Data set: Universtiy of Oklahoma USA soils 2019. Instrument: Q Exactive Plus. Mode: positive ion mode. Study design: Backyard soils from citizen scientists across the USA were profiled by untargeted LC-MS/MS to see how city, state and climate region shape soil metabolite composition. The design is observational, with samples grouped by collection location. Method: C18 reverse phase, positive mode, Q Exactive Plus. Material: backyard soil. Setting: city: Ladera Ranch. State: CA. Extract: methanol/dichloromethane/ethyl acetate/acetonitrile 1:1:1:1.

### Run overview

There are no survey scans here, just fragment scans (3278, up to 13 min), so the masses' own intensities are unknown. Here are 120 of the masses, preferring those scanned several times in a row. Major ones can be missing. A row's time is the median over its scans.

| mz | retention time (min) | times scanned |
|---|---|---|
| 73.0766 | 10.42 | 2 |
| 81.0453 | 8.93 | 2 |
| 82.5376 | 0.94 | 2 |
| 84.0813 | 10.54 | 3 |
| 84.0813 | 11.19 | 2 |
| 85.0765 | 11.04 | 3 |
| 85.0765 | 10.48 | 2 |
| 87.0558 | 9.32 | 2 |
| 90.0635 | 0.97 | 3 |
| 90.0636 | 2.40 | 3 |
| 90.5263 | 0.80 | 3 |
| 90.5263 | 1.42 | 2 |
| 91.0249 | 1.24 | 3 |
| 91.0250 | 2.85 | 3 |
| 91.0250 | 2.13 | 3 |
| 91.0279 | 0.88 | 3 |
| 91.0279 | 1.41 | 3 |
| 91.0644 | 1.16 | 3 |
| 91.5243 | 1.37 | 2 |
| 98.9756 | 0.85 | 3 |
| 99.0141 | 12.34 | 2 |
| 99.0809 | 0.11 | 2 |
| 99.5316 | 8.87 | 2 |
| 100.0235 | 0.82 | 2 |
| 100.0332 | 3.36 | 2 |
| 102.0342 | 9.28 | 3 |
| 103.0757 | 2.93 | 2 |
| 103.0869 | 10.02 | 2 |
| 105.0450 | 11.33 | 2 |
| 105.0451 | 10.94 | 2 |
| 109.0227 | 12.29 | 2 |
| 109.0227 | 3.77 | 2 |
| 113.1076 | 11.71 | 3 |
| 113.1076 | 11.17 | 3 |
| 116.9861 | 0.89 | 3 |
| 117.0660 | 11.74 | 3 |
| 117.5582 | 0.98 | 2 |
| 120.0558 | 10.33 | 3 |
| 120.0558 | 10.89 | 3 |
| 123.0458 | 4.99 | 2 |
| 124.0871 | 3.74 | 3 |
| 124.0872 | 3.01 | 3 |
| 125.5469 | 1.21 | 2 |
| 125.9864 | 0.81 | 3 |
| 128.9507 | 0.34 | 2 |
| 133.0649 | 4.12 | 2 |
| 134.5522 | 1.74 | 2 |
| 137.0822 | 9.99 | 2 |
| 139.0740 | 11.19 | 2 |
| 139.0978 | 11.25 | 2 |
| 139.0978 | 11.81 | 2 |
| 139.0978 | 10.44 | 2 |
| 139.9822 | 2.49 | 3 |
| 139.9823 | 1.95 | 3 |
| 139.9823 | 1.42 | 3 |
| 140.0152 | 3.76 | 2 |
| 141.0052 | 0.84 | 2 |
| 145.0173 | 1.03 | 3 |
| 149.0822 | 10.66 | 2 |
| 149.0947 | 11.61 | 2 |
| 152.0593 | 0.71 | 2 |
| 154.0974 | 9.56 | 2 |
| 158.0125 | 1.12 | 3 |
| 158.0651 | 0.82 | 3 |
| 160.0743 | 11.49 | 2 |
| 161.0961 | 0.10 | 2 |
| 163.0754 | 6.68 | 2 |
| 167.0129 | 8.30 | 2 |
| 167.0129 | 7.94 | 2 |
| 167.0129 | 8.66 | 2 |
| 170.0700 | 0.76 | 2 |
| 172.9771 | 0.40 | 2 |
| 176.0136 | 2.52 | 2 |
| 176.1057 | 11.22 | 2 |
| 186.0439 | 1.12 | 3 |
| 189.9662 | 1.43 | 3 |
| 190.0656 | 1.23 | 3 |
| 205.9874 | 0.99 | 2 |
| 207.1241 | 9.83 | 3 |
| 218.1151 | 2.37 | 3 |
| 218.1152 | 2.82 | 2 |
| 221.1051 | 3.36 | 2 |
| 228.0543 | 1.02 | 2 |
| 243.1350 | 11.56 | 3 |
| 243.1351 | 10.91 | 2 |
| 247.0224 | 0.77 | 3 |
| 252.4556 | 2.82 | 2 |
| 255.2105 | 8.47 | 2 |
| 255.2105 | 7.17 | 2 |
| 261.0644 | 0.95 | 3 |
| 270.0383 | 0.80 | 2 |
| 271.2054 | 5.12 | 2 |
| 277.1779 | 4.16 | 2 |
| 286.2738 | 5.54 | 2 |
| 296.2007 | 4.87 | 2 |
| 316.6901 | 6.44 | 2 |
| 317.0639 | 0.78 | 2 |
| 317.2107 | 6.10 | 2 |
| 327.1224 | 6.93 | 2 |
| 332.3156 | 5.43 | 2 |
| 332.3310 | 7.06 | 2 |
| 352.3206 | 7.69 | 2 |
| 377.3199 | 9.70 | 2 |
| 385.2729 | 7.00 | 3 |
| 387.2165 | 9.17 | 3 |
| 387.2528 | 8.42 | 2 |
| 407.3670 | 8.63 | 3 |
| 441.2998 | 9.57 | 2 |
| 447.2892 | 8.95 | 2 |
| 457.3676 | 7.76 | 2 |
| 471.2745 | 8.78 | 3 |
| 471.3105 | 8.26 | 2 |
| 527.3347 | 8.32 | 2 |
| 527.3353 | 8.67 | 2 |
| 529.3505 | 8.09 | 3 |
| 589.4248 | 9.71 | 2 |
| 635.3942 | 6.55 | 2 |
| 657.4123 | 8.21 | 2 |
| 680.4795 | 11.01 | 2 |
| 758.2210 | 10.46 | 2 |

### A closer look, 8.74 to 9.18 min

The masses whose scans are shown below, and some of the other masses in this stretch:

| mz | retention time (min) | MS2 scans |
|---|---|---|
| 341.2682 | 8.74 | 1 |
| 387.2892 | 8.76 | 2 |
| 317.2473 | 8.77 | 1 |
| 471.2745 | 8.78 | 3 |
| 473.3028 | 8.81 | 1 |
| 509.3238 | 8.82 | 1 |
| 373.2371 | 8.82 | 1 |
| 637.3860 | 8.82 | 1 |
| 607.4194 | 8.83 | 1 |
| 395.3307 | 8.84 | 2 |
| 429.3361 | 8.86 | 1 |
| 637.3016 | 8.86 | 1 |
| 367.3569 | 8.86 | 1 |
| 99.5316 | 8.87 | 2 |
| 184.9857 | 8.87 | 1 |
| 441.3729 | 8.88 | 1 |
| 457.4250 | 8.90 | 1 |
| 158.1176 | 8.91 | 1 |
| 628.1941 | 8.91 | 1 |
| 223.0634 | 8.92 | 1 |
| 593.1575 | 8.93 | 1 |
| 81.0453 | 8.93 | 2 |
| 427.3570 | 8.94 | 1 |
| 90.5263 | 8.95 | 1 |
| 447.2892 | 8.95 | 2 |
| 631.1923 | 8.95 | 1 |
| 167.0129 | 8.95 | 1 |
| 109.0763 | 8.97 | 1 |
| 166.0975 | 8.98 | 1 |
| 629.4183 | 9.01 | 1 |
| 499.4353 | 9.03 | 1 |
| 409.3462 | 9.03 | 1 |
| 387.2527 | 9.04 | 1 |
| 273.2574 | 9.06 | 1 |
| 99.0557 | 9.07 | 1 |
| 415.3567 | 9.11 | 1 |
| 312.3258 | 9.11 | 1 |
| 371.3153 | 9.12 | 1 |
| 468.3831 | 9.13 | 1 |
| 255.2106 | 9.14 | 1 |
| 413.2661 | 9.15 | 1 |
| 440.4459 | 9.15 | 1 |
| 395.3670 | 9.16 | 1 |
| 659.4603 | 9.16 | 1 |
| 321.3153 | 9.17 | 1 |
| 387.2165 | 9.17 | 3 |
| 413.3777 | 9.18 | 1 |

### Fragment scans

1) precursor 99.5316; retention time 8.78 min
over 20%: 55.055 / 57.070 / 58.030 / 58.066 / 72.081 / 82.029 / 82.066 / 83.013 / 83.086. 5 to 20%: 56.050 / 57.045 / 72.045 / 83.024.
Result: Not annotated.

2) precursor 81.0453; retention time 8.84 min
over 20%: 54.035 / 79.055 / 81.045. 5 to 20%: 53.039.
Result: Ion C4H5N2+, likely [M+H]+ of C4H4N2; structure open. (p = 0.75).
Annotated peaks: 81.045 C4H5N2+ (precursor) | 54.035 C3H4N+
Ranked candidates for C4H4N2 [M+H]+: Pyrazine, c1cnccn1: 0.22 | Pyrimidine, c1cncnc1: 0.16 | Pyridazine, c1ccnnc1: 0.05 | not listed: 0.57

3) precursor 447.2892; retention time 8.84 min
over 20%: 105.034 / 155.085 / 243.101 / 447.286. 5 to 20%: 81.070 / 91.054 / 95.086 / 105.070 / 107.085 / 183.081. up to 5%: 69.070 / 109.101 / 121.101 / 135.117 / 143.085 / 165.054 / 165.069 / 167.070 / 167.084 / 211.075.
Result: Formula candidates: C30H39O3+, score 0.77. Assuming C30H39O3+: fragment formulas: 243.101 C15H15O3+, 183.081 C13H11O+, 155.085 C12H11+, 107.085 C8H11+, 105.070 C8H9+, 105.034 C7H5O+, 95.086 C7H11+, 91.054 C7H7+, 81.070 C6H9+.

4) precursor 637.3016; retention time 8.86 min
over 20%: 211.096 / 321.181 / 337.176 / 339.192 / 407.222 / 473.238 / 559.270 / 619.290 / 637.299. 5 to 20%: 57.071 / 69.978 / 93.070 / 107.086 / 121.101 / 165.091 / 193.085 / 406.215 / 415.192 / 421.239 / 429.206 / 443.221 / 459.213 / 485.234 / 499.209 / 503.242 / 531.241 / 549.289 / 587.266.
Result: Formula C36H43F2N2O4P ([M+H]+), rings plus double bonds: 16. No structure assigned.
Annotated peaks: 637.299 C36H44F2N2O4P+ (precursor) | 619.290 C36H42F2N2O3P+ | 549.289 C32H42N2O4P+ | 531.241 C31H36N2O4P+ | 339.192 C23H25F2+ | 337.176 C23H23F2+ | 121.101 C9H13+ | 107.086 C8H11+ | 57.071 C4H9+

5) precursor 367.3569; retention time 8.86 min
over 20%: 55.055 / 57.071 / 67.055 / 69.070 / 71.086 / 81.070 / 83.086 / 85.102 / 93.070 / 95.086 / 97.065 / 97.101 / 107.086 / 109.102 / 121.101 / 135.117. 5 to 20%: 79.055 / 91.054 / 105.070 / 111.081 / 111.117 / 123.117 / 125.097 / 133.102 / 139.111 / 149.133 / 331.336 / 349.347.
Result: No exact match. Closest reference: FA 22:1 ([M+H]+ 339.3258), shifted by +28.0313 (+C2H4). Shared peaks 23, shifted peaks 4. So [M+H]+ of C24H46O2. Likely change: C2H4 more (chain two carbons longer, or two methyls). Treat the relationship as a lead only.
Annotated peaks: 349.347 C24H45O+ | 331.336 C24H43+ | 149.133 C11H17+ | 139.111 C9H15O+ | 135.117 C10H15+ | 125.097 C8H13O+ | 123.117 C9H15+ | 121.101 C9H13+ | 111.117 C8H15+ | 111.081 C7H11O+ | 109.102 C8H13+ | 107.086 C8H11+ | 97.101 C7H13+ | 97.065 C6H9O+ | 95.086 C7H11+ | 93.070 C7H9+ | 85.102 C6H13+ | 83.086 C6H11+ | 81.070 C6H9+ | 79.055 C6H7+ | 71.086 C5H11+ | 69.070 C5H9+ | 67.055 C5H7+ | 57.071 C4H9+ | 55.055 C4H7+

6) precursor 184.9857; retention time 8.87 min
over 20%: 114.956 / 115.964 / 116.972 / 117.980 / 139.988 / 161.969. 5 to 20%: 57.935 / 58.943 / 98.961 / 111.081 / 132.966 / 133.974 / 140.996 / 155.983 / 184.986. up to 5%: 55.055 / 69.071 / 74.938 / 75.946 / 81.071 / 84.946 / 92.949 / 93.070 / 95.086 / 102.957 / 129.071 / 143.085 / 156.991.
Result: Reads as inorganic or metal-containing ion. (p = 0.80)

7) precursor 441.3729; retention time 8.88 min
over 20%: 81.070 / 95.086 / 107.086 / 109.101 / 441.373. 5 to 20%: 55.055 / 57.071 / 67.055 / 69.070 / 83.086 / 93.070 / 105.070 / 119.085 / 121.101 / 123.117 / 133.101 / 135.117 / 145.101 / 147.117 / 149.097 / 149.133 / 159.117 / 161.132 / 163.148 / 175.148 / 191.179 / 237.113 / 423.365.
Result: Ion C30H49O2+, likely [M+H]+ of C30H48O2; structure open. (p = 0.82). Class: Prenol lipids.
Annotated peaks: 441.373 C30H49O2+ (precursor) | 191.179 C14H23+ | 175.148 C13H19+ | 163.148 C12H19+ | 161.132 C12H17+ | 159.117 C12H15+ | 149.133 C11H17+ | 149.097 C10H13O+ | 147.117 C11H15+ | 145.101 C11H13+ | 135.117 C10H15+ | 133.101 C10H13+ | 123.117 C9H15+ | 121.101 C9H13+ | 119.085 C9H11+ | 109.101 C8H13+ | 107.086 C8H11+ | 105.070 C8H9+ | 95.086 C7H11+ | 93.070 C7H9+ | 83.086 C6H11+ | 81.070 C6H9+ | 69.070 C5H9+ | 67.055 C5H7+ | 57.071 C4H9+ | 55.055 C4H7+
Ranked candidates for C30H48O2 [M+H]+: allobetulone, CC1(C)CCC23CCC4(C)C(CCC5C6(C)CCC(=O)C(C)(C)C6CCC54C)C2C1OC3: 0.08 | Canophyllal, CC1C(=O)CCC2C1(C)CCC1C2(C)CCC2(C)C3CC(C)(C)CCC3(C=O)CCC12C: 0.06 | not listed: 0.86

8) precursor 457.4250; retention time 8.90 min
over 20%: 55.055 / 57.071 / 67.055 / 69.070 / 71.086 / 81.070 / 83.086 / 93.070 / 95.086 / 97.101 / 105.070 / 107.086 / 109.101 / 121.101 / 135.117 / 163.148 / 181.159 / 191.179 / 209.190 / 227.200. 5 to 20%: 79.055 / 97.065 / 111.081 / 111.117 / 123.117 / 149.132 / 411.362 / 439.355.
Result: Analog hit: MG 24:1 | [M+H]+ | delta +16.0313 | +CH4. (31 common, 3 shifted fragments) Likely C28H56O4, observed as [M+H]+. The link is tentative.
Annotated peaks: 191.179 C14H23+ | 163.148 C12H19+ | 149.132 C11H17+ | 135.117 C10H15+ | 123.117 C9H15+ | 121.101 C9H13+ | 111.117 C8H15+ | 111.081 C7H11O+ | 109.101 C8H13+ | 107.086 C8H11+ | 105.070 C8H9+ | 97.101 C7H13+ | 97.065 C6H9O+ | 95.086 C7H11+ | 93.070 C7H9+ | 83.086 C6H11+ | 81.070 C6H9+ | 79.055 C6H7+ | 71.086 C5H11+ | 69.070 C5H9+ | 67.055 C5H7+ | 57.071 C4H9+ | 55.055 C4H7+

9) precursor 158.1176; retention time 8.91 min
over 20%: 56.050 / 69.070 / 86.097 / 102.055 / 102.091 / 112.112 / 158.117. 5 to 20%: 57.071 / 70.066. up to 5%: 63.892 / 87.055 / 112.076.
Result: Ion C8H16NO2+, likely [M+H]+ of C8H15NO2; structure open. (p = 0.86).
Annotated peaks: 158.117 C8H16NO2+ (precursor) | 112.112 C7H14N+ | 102.091 C5H12NO+ | 102.055 C4H8NO2+ | 86.097 C5H12N+ | 70.066 C4H8N+ | 69.070 C5H9+ | 57.071 C4H9+ | 56.050 C3H6N+
Ranked candidates for C8H15NO2 [M+H]+: 2-(ethenylamino)-4-methylpentanoic acid, C=CNC(CC(C)C)C(=O)O: 0.13 | 2-methyl-4-(2-methylpropyl)-1,3-oxazolidin-5-one, CC(C)CC1NC(C)OC1=O: 0.04 | not listed: 0.83

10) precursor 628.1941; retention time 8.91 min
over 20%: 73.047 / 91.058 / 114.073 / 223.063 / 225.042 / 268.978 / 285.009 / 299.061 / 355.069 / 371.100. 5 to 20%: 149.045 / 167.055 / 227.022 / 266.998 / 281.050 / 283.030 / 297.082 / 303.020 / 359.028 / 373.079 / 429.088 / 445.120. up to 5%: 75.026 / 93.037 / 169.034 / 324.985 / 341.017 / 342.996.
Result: Reads as siloxane background ion. (p = 0.95)

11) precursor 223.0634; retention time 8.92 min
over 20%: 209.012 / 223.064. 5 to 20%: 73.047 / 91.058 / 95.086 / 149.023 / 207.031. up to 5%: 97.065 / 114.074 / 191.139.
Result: Reads as metal adduct ion. (p = 0.55)

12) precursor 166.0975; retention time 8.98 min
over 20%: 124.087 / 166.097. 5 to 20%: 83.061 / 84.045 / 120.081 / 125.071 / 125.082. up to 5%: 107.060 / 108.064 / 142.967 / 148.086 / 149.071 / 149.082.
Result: Ion C8H12N3O+, likely [M+H]+ of C8H11N3O; structure open. (p = 0.88).
Annotated peaks: 166.097 C8H12N3O+ (precursor) | 125.071 C6H9N2O+ | 124.087 C6H10N3+ | 107.060 C6H7N2+ | 84.045 C4H6NO+ | 83.061 C4H7N2+
Ranked candidates for C8H11N3O [M+H]+: N-(2,5-dimethylpyrimidin-4-yl)acetamide, CC(=O)Nc1nc(C)ncc1C (in silico): 0.09 | CC(=O)Nc1cnc(C)nc1C (in silico): 0.04 | CC(=O)Nc1nc(C)cnc1C (in silico): 0.04 | not listed: 0.83

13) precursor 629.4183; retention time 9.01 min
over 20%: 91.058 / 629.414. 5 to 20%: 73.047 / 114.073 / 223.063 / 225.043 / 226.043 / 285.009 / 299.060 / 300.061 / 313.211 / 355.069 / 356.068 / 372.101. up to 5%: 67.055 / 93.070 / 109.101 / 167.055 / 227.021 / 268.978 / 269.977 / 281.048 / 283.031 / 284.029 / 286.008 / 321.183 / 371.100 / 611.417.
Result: Low-mass fragments fit 109.101 C8H13+, 93.070 C7H9+, 67.055 C5H7+.

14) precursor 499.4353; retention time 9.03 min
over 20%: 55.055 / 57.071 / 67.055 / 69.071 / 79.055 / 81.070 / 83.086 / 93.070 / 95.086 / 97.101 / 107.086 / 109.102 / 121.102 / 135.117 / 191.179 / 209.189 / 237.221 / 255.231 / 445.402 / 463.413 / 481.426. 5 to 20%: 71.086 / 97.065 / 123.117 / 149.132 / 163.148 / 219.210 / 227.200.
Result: Ion C30H59O5+, likely [M+H]+ of C30H58O5; structure open. (p = 0.97).
Annotated peaks: 481.426 C30H57O4+ | 237.221 C16H29O+ | 227.200 C14H27O2+ | 219.210 C16H27+ | 209.189 C14H25O+ | 191.179 C14H23+ | 163.148 C12H19+ | 135.117 C10H15+ | 123.117 C9H15+ | 121.102 C9H13+ | 109.102 C8H13+ | 107.086 C8H11+ | 97.101 C7H13+ | 97.065 C6H9O+ | 95.086 C7H11+ | 93.070 C7H9+ | 83.086 C6H11+ | 81.070 C6H9+ | 79.055 C6H7+ | 71.086 C5H11+ | 69.071 C5H9+ | 67.055 C5H7+ | 57.071 C4H9+ | 55.055 C4H7+

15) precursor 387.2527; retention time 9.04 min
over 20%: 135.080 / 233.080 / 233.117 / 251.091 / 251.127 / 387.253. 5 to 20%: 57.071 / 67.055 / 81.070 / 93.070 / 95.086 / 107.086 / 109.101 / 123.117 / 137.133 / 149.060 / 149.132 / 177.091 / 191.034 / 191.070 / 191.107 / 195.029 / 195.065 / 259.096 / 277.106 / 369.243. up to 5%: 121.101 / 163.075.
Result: Ion C24H35O4+, likely [M+H]+ of C24H34O4; structure open. (p = 0.87).
Annotated peaks: 387.253 C24H35O4+ (precursor) | 369.243 C24H33O3+ | 259.096 C15H15O4+ | 251.127 C14H19O4+ | 233.117 C14H17O3+ | 233.080 C13H13O4+ | 195.065 C10H11O4+ | 191.107 C12H15O2+ | 191.070 C11H11O3+ | 191.034 C10H7O4+ | 177.091 C11H13O2+ | 163.075 C10H11O2+ | 149.132 C11H17+ | 149.060 C9H9O2+ | 137.133 C10H17+ | 135.080 C9H11O+ | 123.117 C9H15+ | 121.101 C9H13+ | 109.101 C8H13+ | 107.086 C8H11+ | 95.086 C7H11+ | 93.070 C7H9+ | 81.070 C6H9+ | 67.055 C5H7+ | 57.071 C4H9+

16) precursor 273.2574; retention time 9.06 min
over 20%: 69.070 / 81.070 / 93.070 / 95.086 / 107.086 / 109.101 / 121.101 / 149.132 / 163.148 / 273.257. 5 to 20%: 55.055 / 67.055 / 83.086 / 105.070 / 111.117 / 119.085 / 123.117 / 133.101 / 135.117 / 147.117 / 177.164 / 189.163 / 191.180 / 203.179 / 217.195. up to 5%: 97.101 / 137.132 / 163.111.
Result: Composition C20H33+; not identified further. (p = 1.00).
Annotated peaks: 273.257 C20H33+ (precursor) | 217.195 C16H25+ | 203.179 C15H23+ | 191.180 C14H23+ | 189.163 C14H21+ | 177.164 C13H21+ | 163.148 C12H19+ | 149.132 C11H17+ | 147.117 C11H15+ | 135.117 C10H15+ | 133.101 C10H13+ | 123.117 C9H15+ | 121.101 C9H13+ | 119.085 C9H11+ | 111.117 C8H15+ | 109.101 C8H13+ | 107.086 C8H11+ | 105.070 C8H9+ | 95.086 C7H11+ | 93.070 C7H9+ | 83.086 C6H11+ | 81.070 C6H9+ | 69.070 C5H9+ | 67.055 C5H7+ | 55.055 C4H7+

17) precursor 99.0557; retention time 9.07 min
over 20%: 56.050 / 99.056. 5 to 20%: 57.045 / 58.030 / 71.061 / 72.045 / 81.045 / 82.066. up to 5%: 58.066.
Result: Ion C4H7N2O+, likely [M+H]+ of C4H6N2O; structure open. (p = 0.91).
Annotated peaks: 99.056 C4H7N2O+ (precursor) | 81.045 C4H5N2+ | 72.045 C3H6NO+ | 71.061 C3H7N2+ | 58.030 C2H4NO+ | 57.045 C2H5N2+ | 56.050 C3H6N+

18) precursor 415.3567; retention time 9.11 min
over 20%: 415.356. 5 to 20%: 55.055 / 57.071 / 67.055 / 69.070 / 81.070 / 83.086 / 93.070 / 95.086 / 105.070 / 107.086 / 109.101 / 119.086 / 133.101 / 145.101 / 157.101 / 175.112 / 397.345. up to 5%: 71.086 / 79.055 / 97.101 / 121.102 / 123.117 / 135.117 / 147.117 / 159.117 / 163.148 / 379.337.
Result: Ion C28H47O2+, likely [M+H]+ of C28H46O2; structure open. (p = 0.84).
Annotated peaks: 415.356 C28H47O2+ (precursor) | 379.337 C28H43+ | 175.112 C12H15O+ | 163.148 C12H19+ | 159.117 C12H15+ | 157.101 C12H13+ | 147.117 C11H15+ | 145.101 C11H13+ | 135.117 C10H15+ | 133.101 C10H13+ | 123.117 C9H15+ | 121.102 C9H13+ | 119.086 C9H11+ | 109.101 C8H13+ | 107.086 C8H11+ | 105.070 C8H9+ | 97.101 C7H13+ | 95.086 C7H11+ | 93.070 C7H9+ | 83.086 C6H11+ | 81.070 C6H9+ | 79.055 C6H7+ | 71.086 C5H11+ | 69.070 C5H9+ | 67.055 C5H7+ | 57.071 C4H9+ | 55.055 C4H7+
Ranked candidates for C28H46O2 [M+H]+: 7-Ketocampesterol, CC(C)C(C)CCC(C)C1CCC2C3C(=O)C=C4CC(O)CCC4(C)C3CCC12C: 0.12 | CC(C)C(C)CCC(C)C1CCC2C3C(C=O)=C4CC(O)CCC4(C)C3CCC12C: 0.10 | 5a-Campestan-3,6-dion, CC(C)C(C)CCC(C)C1CCC2C3CC(=O)C4CC(=O)CCC4(C)C3CCC12C: 0.04 | CCC(CCCC1CCC2C3C(=O)C=C4CC(O)CCC4(C)C3CCC12C)C(C)C: 0.04 | CC(CCCC(C)(C)C)C1CCC2C3C(=O)C=C4CC(O)CCC4(C)C3CCC12C: 0.03 | not listed: 0.67

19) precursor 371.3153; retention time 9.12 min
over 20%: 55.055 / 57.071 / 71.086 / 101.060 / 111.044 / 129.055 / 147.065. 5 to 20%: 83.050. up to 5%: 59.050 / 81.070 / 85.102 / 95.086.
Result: Neutral formula C22H42O4 ([M+H]+); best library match Di(2-ethylhexyl) adipate, SMILES CCCCC(CC)COC(=O)CCCCC(=O)OCC(CC)CCCC. Compound class: Lipids and lipid-like molecules / Fatty Acyls.
Annotated peaks: 147.065 C6H11O4+ | 129.055 C6H9O3+ | 111.044 C6H7O2+ | 101.060 C5H9O2+ | 83.050 C5H7O+ | 71.086 C5H11+ | 57.071 C4H9+ (*CCCC) | 55.055 C4H7+

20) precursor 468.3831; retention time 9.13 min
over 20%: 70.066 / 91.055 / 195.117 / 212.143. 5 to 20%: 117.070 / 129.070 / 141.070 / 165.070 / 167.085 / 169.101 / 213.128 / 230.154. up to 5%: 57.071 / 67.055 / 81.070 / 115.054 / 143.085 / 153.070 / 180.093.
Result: Ion formula probably C31H50NO2+. (p = 0.74).
Annotated peaks: 230.154 C15H20NO+ | 213.128 C15H17O+ | 212.143 C15H18N+ | 195.117 C15H15+ | 169.101 C13H13+ | 167.085 C13H11+ | 165.070 C13H9+ | 141.070 C11H9+ | 129.070 C10H9+ | 117.070 C9H9+ | 115.054 C9H7+ | 91.055 C7H7+ | 81.070 C6H9+ | 70.066 C4H8N+ | 67.055 C5H7+

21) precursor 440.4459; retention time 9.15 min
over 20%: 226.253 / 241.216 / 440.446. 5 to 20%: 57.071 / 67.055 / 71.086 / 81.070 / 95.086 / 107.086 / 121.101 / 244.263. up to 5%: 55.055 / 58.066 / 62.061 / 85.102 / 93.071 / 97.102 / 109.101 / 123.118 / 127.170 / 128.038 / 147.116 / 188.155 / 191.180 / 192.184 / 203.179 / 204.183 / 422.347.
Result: Ion C28H58NO2+, likely [M+H]+ of C28H57NO2; structure open. (p = 0.97). Class: Fatty Acyls.
Annotated peaks: 440.446 C28H58NO2+ (precursor) | 244.263 C15H34NO+ | 241.216 C15H29O2+ | 226.253 C15H32N+ | 203.179 C15H23+ | 121.101 C9H13+ | 109.101 C8H13+ | 107.086 C8H11+ | 95.086 C7H11+ | 93.071 C7H9+ | 85.102 C6H13+ | 81.070 C6H9+ | 71.086 C5H11+ | 67.055 C5H7+ | 62.061 C2H8NO+ | 57.071 C4H9+

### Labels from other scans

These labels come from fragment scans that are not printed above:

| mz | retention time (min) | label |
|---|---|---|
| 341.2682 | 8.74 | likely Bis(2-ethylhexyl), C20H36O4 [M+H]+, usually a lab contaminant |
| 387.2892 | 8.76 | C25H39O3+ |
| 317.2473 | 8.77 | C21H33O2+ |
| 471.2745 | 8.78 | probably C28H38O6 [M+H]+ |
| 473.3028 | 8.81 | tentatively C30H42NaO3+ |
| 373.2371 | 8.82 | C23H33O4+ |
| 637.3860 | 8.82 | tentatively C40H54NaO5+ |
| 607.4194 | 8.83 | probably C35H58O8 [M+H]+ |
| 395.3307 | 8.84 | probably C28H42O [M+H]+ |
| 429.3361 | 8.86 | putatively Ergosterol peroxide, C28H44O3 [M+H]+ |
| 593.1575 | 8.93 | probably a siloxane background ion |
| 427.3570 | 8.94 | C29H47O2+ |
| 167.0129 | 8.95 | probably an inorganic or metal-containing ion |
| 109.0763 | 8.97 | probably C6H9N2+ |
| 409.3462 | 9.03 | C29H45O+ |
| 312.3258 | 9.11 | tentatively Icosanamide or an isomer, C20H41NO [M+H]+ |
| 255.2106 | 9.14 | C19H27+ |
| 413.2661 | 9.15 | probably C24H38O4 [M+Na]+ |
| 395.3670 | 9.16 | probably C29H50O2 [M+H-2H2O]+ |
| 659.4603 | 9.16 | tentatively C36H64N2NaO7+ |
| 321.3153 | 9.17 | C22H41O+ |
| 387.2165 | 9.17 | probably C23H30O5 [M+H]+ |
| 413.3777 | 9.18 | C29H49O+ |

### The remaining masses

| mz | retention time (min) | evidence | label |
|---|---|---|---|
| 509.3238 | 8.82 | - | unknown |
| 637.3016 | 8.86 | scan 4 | probably C36H43F2N2O4P [M+H]+ |
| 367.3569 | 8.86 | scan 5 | probably C24H46O2 [M+H]+ |
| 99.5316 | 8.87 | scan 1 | unknown |
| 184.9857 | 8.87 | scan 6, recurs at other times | probably an inorganic or metal-containing ion (perhaps background, or a peak's tail) |
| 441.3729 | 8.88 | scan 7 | probably C30H48O2 [M+H]+ |
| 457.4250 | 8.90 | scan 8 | probably C28H56O4 [M+H]+ |
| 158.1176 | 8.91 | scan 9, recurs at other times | probably C8H15NO2 [M+H]+ (perhaps background, or a peak's tail) |
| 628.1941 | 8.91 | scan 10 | probably a siloxane background ion |
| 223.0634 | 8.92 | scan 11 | probably a metal adduct ion |
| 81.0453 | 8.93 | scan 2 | probably C4H4N2 [M+H]+ |
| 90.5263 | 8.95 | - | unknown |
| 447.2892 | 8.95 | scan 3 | unknown |
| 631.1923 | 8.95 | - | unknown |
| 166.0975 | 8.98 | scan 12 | probably C8H11N3O [M+H]+ |
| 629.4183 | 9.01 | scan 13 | unknown |
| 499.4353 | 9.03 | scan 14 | probably C30H58O5 [M+H]+ |
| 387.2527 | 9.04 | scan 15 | probably C24H34O4 [M+H]+ |
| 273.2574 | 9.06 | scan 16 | C20H33+ |
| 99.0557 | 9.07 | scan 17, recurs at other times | probably C4H6N2O [M+H]+ (perhaps background, or a peak's tail) |
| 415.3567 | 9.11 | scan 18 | probably C28H46O2 [M+H]+ |
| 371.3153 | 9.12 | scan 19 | putatively Di(2-ethylhexyl) adipate, C22H42O4 [M+H]+, usually a lab contaminant |
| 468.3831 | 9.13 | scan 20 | tentatively C31H50NO2+ |
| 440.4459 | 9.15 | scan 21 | probably C28H57NO2 [M+H]+ |